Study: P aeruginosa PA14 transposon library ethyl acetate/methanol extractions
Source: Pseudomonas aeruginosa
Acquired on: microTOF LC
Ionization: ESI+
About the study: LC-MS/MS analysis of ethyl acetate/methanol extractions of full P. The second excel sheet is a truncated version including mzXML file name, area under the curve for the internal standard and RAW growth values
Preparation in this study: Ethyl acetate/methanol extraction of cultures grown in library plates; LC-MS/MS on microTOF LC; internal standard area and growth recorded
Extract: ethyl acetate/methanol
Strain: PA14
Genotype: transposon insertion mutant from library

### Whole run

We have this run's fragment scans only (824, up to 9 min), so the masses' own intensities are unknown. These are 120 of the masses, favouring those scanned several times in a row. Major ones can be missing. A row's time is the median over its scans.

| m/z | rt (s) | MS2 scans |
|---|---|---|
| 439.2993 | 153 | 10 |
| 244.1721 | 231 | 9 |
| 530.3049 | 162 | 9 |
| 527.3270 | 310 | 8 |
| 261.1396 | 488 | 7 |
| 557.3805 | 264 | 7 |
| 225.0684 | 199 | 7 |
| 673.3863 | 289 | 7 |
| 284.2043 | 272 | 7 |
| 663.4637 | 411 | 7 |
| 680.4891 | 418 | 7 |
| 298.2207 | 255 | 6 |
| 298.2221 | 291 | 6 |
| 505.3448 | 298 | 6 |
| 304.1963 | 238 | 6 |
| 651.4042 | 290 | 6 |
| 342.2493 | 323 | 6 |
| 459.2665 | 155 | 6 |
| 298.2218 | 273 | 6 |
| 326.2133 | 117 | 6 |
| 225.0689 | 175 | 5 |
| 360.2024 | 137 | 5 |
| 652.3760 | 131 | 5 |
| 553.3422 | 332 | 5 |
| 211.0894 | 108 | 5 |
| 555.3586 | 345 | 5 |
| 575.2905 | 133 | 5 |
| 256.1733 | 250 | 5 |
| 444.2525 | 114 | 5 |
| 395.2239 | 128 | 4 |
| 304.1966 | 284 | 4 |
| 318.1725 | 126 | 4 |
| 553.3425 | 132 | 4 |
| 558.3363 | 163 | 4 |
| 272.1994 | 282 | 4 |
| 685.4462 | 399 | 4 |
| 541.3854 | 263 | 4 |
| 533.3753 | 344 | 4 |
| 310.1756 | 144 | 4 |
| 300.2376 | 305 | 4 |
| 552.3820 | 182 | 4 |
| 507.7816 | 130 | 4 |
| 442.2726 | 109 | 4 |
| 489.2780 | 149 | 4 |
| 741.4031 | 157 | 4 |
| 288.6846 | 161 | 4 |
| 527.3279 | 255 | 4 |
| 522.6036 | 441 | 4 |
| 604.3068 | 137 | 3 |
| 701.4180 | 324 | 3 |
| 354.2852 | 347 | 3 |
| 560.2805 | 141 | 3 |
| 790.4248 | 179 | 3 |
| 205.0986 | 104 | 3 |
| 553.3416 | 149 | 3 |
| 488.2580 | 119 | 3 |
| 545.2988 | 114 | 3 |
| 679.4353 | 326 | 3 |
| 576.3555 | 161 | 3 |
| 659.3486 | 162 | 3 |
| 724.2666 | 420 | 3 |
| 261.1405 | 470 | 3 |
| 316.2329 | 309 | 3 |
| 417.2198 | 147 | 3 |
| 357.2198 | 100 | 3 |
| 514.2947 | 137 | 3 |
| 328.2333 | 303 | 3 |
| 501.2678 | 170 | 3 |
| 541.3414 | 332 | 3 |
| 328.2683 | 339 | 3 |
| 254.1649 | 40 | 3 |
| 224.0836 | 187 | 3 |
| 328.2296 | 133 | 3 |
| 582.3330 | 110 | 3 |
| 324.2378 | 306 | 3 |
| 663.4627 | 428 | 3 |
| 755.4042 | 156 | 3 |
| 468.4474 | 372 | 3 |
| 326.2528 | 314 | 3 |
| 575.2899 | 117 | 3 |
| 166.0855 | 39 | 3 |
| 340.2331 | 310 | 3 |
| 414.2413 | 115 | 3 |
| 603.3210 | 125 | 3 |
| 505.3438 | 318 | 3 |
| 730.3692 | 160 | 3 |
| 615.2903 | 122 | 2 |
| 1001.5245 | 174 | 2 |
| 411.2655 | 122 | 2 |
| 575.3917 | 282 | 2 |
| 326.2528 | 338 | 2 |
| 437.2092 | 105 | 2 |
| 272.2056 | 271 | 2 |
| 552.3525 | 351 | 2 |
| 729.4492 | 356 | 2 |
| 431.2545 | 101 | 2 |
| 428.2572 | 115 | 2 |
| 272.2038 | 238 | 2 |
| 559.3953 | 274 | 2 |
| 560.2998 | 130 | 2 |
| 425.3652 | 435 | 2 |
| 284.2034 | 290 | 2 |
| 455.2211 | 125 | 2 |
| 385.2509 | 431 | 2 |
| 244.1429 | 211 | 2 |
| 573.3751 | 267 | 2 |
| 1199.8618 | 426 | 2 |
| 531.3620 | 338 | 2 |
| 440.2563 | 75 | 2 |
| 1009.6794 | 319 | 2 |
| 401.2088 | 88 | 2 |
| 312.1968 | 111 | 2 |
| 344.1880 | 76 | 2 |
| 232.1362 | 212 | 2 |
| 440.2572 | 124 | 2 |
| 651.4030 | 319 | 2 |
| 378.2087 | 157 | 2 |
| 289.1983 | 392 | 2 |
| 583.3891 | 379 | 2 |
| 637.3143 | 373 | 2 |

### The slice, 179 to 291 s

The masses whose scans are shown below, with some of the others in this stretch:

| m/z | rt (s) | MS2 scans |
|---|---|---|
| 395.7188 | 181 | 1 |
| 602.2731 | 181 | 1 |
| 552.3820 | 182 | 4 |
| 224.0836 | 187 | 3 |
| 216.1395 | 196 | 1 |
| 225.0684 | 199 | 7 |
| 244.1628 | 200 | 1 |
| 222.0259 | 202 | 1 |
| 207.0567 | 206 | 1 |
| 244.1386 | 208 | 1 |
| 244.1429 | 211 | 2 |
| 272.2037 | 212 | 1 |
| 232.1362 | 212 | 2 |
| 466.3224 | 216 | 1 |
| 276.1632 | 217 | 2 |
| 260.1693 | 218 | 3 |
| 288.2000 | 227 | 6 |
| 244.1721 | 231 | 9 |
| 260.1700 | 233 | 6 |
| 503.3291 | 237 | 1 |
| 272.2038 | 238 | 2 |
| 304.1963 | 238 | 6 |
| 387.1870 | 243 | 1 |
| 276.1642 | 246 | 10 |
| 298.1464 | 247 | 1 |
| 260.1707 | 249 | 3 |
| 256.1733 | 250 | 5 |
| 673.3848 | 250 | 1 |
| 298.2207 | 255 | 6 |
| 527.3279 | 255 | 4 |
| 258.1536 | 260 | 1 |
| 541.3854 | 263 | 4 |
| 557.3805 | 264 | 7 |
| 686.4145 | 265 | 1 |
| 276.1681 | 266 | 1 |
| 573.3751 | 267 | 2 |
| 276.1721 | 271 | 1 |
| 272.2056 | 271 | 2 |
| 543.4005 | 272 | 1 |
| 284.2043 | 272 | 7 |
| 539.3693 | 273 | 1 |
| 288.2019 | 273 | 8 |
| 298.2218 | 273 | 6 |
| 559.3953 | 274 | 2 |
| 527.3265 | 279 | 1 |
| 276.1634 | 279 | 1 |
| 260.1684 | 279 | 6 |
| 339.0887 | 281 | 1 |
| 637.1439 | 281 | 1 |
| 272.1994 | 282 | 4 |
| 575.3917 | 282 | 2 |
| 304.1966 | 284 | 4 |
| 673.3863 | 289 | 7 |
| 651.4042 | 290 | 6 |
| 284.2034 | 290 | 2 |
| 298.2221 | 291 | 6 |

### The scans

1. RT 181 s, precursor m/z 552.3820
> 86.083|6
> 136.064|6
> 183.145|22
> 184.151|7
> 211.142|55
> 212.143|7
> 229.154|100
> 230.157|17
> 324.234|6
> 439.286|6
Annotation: Ion C28H50N5O6+, likely [M+H]+ of C28H49N5O6; structure open. (p = 0.78).
Possible structures for C28H49N5O6 [M+H]+ (probability): CC(C)CC(N)C(=O)N1CCCC1C(=O)NC(CC(C)C)C(=O)N1CCCC1C(=O)NC(CC(C)C)C(=O)O 15%; CCC(C)C(N)C(=O)N1CCCC1C(=O)NC(C(=O)N1CCCC1C(=O)NC(C(=O)O)C(C)CC)C(C)CC (in silico) 3%; other 82%
Peak formulas, by exact mass: m/z 229.154 C11H21N2O3+

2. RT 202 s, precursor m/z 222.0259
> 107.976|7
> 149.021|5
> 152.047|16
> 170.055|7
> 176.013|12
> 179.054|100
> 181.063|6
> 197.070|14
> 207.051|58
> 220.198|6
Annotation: Probably not a sample metabolite as such: calcium adduct ion, CaC9H12NOS+. A better scan would help confirm this. (p = 0.73)

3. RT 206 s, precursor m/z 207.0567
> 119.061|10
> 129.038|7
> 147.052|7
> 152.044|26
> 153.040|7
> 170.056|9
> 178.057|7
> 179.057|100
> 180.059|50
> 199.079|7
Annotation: Ion formula probably C13H7N2O+. A better scan would help confirm this. Much of the strong signal is not assigned to this ion.

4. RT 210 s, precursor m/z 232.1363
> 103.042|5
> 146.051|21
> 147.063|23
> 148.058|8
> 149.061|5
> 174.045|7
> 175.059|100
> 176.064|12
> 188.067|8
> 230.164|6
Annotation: Ion formula probably C14H18NO2+. A better scan would help confirm this.

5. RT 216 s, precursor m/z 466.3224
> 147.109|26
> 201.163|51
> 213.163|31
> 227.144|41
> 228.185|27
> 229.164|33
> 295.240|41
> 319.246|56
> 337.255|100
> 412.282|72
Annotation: [M+H]+ of C26H43NO6; probably glycocholic acid, CC(CCC(=O)NCC(=O)O)C1CCC2C3C(O)CC4CC(O)CCC4(C)C3CC(O)C12C or a near isomer. A better scan would help confirm this. (p = 0.84).
Possible structures for C26H43NO6 [M+H]+ (probability): glycocholic acid, CC(CCC(=O)NCC(=O)O)C1CCC2C3C(O)CC4CC(O)CCC4(C)C3CC(O)C12C 22%; CC(CCC(=O)NCC(=O)O)C1CCC2C3(O)CCC4CC(O)CCC4(C)C3CC(O)C12C 7%; glycohyocholic acid, CC(CCC(=O)NCC(=O)O)C1CCC2C3C(O)C(O)C4CC(O)CCC4(C)C3CCC12C 5%; other 66%
Peak formulas, by exact mass: m/z 319.246 C17H35O5+; m/z 227.144 C16H19O+; m/z 213.163 C16H21+; m/z 201.163 C15H21+

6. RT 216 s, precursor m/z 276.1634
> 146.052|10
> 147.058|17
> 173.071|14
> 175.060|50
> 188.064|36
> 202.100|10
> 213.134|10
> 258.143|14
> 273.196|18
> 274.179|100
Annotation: Ion formula probably C16H22NO3+. A better scan would help confirm this. Much of the strong signal is not assigned to this ion.

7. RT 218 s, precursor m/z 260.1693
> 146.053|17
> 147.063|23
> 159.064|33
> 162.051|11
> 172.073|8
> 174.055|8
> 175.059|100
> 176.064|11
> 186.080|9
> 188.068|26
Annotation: Probably not a sample metabolite as such: calcium adduct ion, CaC15H26N+. A better scan would help confirm this. (p = 0.67)

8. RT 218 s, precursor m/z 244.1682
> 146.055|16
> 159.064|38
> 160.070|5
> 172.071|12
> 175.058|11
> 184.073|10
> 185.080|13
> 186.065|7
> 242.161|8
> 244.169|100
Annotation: Ion formula probably C16H22NO+.

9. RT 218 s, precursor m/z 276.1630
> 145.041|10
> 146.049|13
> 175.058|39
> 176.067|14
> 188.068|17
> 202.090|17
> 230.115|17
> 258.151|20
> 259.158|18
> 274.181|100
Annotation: Ion formula probably C16H22NO3+. A better scan would help confirm this. Much of the strong signal is not assigned to this ion.

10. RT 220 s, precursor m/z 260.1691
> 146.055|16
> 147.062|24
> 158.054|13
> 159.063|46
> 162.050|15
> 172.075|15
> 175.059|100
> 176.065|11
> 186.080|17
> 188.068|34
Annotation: Probably not a sample metabolite as such: calcium adduct ion, CaC15H26N+. A better scan would help confirm this. (p = 0.66)

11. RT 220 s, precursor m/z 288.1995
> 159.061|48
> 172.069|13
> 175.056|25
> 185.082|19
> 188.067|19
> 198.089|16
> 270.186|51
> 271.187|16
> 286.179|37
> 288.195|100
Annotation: Ion formula probably C18H26NO2+. A better scan would help confirm this.

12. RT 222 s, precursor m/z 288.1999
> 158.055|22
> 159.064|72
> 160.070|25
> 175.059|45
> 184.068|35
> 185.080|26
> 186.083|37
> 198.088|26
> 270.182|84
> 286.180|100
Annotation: Ion formula probably C18H26NO2+. A better scan would help confirm this.

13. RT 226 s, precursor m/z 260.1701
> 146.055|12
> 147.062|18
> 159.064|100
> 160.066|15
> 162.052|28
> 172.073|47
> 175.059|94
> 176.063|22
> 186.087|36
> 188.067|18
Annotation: Probably not a sample metabolite as such: calcium adduct ion, CaC15H26N+. (p = 0.70)

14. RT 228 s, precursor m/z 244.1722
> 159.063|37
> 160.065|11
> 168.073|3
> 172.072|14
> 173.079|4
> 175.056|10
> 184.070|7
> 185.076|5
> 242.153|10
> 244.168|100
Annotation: Ion formula probably C16H22NO+. A better scan would help confirm this.

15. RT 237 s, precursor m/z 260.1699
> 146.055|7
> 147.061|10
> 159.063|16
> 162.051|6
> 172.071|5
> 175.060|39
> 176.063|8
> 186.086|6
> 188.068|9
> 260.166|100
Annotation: Probably not a sample metabolite as such: calcium adduct ion, CaC15H26N+. A better scan would help confirm this. (p = 0.81)

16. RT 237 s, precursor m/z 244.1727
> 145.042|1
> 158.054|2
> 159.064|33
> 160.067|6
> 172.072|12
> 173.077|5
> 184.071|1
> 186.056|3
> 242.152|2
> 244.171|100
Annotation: Ion formula probably C16H22NO+. A better scan would help confirm this.

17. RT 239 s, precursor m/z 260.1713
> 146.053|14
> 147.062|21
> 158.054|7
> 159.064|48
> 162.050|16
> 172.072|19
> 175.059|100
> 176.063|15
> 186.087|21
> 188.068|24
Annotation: Probably not a sample metabolite as such: calcium adduct ion, CaC15H26N+. (p = 0.82)

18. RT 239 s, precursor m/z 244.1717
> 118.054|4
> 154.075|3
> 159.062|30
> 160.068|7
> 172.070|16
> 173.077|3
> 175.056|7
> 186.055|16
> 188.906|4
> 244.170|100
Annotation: Ion formula probably C16H22NO+. A better scan would help confirm this.

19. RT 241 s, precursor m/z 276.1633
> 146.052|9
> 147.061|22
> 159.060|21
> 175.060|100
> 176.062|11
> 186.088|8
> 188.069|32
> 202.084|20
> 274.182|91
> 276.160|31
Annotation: Ion formula probably C16H22NO3+. A better scan would help confirm this. Much of the strong signal is not assigned to this ion.

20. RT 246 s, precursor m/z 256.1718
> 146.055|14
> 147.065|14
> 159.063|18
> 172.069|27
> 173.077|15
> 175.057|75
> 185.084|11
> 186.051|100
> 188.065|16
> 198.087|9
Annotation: Ion formula probably C17H22NO+. A better scan would help confirm this. Much of the strong signal is not assigned to this ion.

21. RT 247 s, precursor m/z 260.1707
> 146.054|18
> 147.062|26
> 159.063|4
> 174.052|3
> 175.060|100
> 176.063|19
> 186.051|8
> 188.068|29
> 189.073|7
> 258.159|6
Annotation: Probably not a sample metabolite as such: calcium adduct ion, CaC15H26N+. A better scan would help confirm this. (p = 0.77)

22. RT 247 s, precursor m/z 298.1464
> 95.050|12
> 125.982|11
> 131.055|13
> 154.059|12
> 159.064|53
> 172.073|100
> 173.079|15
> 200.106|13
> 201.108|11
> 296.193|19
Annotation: Ion formula probably C18H20NO3+. A better scan would help confirm this. Much of the strong signal is not assigned to this ion.

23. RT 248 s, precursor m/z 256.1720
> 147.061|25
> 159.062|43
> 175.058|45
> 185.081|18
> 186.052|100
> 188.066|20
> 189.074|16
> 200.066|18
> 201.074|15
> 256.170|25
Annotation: Ion formula probably C17H22NO+. A better scan would help confirm this. Much of the strong signal is not assigned to this ion.

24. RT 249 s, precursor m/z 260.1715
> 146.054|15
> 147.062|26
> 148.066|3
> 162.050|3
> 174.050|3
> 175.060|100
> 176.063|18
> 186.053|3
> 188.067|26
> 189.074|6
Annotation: Probably not a sample metabolite as such: calcium adduct ion, CaC15H26N+. A better scan would help confirm this. (p = 0.79)

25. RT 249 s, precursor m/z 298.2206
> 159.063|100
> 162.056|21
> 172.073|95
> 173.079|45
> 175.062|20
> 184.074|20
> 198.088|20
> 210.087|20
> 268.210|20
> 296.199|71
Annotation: Ion C20H28NO+, likely [M+H]+ of C20H27NO; structure open.

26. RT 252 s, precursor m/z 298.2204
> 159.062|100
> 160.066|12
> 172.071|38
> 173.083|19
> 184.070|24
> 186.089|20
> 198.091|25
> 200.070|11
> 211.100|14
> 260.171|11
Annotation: Ion formula probably C20H28NO+. A better scan would help confirm this.

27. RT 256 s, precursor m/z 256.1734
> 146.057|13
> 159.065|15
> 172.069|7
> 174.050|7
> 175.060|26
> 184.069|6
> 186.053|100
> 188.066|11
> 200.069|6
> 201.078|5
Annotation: Probably not a sample metabolite as such: calcium adduct ion, CaC13H28O2+. (p = 0.89)

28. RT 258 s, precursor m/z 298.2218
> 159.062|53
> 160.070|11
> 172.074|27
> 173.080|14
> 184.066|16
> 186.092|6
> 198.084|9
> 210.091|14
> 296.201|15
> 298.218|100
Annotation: Ion C20H28NO+, likely [M+H]+ of C20H27NO; structure open.

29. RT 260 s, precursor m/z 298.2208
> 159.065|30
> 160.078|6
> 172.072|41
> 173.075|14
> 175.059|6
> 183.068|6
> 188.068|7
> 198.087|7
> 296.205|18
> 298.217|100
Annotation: Ion formula probably C20H28NO+. Much of the strong signal is not assigned to this ion.

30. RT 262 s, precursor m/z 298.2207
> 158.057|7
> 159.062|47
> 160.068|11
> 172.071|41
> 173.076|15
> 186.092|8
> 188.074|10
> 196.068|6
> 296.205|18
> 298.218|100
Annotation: Ion C20H28NO+, likely [M+H]+ of C20H27NO; structure open. Much of the strong signal is not assigned to this ion.

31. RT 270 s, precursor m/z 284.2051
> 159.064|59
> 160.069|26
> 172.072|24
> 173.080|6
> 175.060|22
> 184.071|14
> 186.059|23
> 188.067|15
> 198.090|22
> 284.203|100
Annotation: Probably not a sample metabolite as such: calcium adduct ion, CaC15H32O2+. A better scan would help confirm this. (p = 0.68)

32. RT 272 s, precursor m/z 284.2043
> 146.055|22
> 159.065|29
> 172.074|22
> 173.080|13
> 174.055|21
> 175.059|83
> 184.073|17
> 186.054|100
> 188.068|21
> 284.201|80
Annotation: Ion formula probably C19H26NO+. A better scan would help confirm this. Much of the strong signal is not assigned to this ion.

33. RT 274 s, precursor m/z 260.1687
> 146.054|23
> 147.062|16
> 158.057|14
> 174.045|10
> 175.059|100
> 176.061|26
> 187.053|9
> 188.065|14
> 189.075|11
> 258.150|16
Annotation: Probably not a sample metabolite as such: calcium adduct ion, CaC15H26N+. A better scan would help confirm this. (p = 0.68)

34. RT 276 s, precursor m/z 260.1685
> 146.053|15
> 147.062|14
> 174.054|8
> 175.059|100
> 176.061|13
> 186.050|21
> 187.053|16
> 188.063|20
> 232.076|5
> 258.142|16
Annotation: Probably not a sample metabolite as such: calcium adduct ion, CaC15H26N+. A better scan would help confirm this. (p = 0.70)

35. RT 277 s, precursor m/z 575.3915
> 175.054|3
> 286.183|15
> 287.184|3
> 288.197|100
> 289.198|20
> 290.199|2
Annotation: Ion formula probably C36H51N2O4+. Another ion of the same compound would help confirm this. (p = 0.63).
Peak formulas, by exact mass: m/z 288.197 C18H26NO2+; m/z 286.183 C18H24NO2+

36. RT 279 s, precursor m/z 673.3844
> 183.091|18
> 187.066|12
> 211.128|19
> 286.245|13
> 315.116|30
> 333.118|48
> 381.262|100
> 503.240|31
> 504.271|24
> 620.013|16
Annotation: Ion formula probably C32H58NaO13+. A better scan would help confirm this. (p = 0.75).
Possible structures for C32H58O13 [M+Na]+ (probability): Rha-Rha-C10-C10, CCCCCCCC(CC(=O)O)OC(=O)CC(CCCCCCC)OC1OC(C)C(O)C(O)C1OC1OC(C)C(O)C(O)C1O 28%; CCCCCCCC(CC(=O)O)OC(=O)CC(CCCCCCC)OC1OC(C)C(O)C(OC2OC(C)C(O)C(O)C2O)C1O 7%; CCCCCC(C)C(CC(=O)O)OC(=O)CC(OC1OC(C)C(O)C(O)C1OC1OC(C)C(O)C(O)C1O)C(C)CCCCC 5%; other 60%
Peak formulas, by exact mass: m/z 211.128 C10H20NaO3+

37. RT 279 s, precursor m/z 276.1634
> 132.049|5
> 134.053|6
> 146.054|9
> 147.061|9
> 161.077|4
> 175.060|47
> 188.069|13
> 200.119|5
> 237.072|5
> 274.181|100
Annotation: Ion formula probably C16H22NO3+. A better scan would help confirm this. Much of the strong signal is not assigned to this ion.

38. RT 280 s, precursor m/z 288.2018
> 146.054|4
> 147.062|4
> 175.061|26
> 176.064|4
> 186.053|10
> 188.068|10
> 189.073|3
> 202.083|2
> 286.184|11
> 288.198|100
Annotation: Probably not a sample metabolite as such: calcium adduct ion, CaC17H30N+. (p = 0.56)

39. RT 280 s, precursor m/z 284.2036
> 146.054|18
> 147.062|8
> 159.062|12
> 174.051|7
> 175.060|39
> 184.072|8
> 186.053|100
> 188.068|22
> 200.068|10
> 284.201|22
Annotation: Ion formula probably C19H26NO+. A better scan would help confirm this. Much of the strong signal is not assigned to this ion.

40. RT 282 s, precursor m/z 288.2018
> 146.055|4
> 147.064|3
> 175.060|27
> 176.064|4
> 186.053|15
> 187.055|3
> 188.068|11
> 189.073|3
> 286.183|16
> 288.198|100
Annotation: Probably not a sample metabolite as such: calcium adduct ion, CaC17H30N+. (p = 0.56)

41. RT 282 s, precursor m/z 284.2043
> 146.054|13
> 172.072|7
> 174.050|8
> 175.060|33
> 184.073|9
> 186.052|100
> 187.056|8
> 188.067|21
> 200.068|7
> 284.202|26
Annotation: Probably not a sample metabolite as such: calcium adduct ion, CaC13H30N3O+. (p = 0.91)

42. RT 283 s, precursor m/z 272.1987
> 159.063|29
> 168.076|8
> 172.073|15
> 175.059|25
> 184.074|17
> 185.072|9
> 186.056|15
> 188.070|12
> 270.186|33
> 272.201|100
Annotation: Probably not a sample metabolite as such: magnesium adduct ion, MgC13H27N3Na+. A better scan would help confirm this. (p = 0.70)

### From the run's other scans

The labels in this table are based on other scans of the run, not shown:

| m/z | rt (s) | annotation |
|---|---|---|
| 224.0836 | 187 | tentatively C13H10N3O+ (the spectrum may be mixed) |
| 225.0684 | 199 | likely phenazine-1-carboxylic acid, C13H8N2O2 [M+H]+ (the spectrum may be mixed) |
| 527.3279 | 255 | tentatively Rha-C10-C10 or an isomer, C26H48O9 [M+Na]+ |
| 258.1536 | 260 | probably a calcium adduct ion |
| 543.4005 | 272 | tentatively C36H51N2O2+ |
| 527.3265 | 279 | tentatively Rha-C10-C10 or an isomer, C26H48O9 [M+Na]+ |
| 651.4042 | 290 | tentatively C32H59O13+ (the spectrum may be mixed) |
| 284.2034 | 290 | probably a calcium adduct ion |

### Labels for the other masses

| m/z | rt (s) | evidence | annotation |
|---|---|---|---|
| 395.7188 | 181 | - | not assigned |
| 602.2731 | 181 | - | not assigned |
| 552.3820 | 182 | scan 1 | probably C28H49N5O6 [M+H]+ |
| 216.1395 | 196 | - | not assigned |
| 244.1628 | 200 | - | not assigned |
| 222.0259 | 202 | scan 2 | probably a calcium adduct ion |
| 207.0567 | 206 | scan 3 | tentatively C13H7N2O+ (the spectrum may be mixed) |
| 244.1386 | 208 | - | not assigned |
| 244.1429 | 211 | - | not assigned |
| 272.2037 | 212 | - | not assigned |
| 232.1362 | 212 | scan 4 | tentatively C14H18NO2+ |
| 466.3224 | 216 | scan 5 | likely glycocholic acid or an isomer, C26H43NO6 [M+H]+ |
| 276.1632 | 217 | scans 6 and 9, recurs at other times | tentatively C16H22NO3+ (the spectrum may be mixed) (perhaps background, or a peak's tail) |
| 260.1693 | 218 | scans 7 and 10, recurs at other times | probably a calcium adduct ion (perhaps background, or a peak's tail) |
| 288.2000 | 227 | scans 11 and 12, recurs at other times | tentatively C18H26NO2+ (perhaps background, or a peak's tail) |
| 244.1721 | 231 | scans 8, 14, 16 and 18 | tentatively C16H22NO+ |
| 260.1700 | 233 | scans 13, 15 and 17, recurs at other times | probably a calcium adduct ion (perhaps background, or a peak's tail) |
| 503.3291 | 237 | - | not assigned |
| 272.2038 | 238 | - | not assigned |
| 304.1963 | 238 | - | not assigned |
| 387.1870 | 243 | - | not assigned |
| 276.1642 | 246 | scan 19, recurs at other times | tentatively C16H22NO3+ (the spectrum may be mixed) (perhaps background, or a peak's tail) |
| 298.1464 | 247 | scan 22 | tentatively C18H20NO3+ (the spectrum may be mixed) |
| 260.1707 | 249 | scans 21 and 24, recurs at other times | probably a calcium adduct ion (perhaps background, or a peak's tail) |
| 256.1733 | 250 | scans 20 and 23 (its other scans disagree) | tentatively C17H22NO+ (the spectrum may be mixed) |
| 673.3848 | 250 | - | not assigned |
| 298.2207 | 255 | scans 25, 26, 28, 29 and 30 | probably C20H27NO [M+H]+ |
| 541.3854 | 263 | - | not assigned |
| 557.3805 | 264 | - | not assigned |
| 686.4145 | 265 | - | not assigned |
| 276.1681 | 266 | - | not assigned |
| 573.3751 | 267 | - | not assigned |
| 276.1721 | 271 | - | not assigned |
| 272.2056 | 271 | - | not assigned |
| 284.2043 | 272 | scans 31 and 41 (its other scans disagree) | probably a calcium adduct ion |
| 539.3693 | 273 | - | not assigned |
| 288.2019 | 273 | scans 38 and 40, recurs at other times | probably a calcium adduct ion (perhaps background, or a peak's tail) |
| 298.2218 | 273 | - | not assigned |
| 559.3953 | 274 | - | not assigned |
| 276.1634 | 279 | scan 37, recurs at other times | tentatively C16H22NO3+ (the spectrum may be mixed) (perhaps background, or a peak's tail) |
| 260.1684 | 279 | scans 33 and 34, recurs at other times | probably a calcium adduct ion (perhaps background, or a peak's tail) |
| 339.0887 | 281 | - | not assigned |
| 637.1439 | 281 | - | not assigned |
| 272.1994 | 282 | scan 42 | probably a magnesium adduct ion |
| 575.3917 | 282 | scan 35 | tentatively C36H51N2O4+ |
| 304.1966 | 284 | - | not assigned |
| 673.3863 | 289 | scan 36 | tentatively C32H58NaO13+ |
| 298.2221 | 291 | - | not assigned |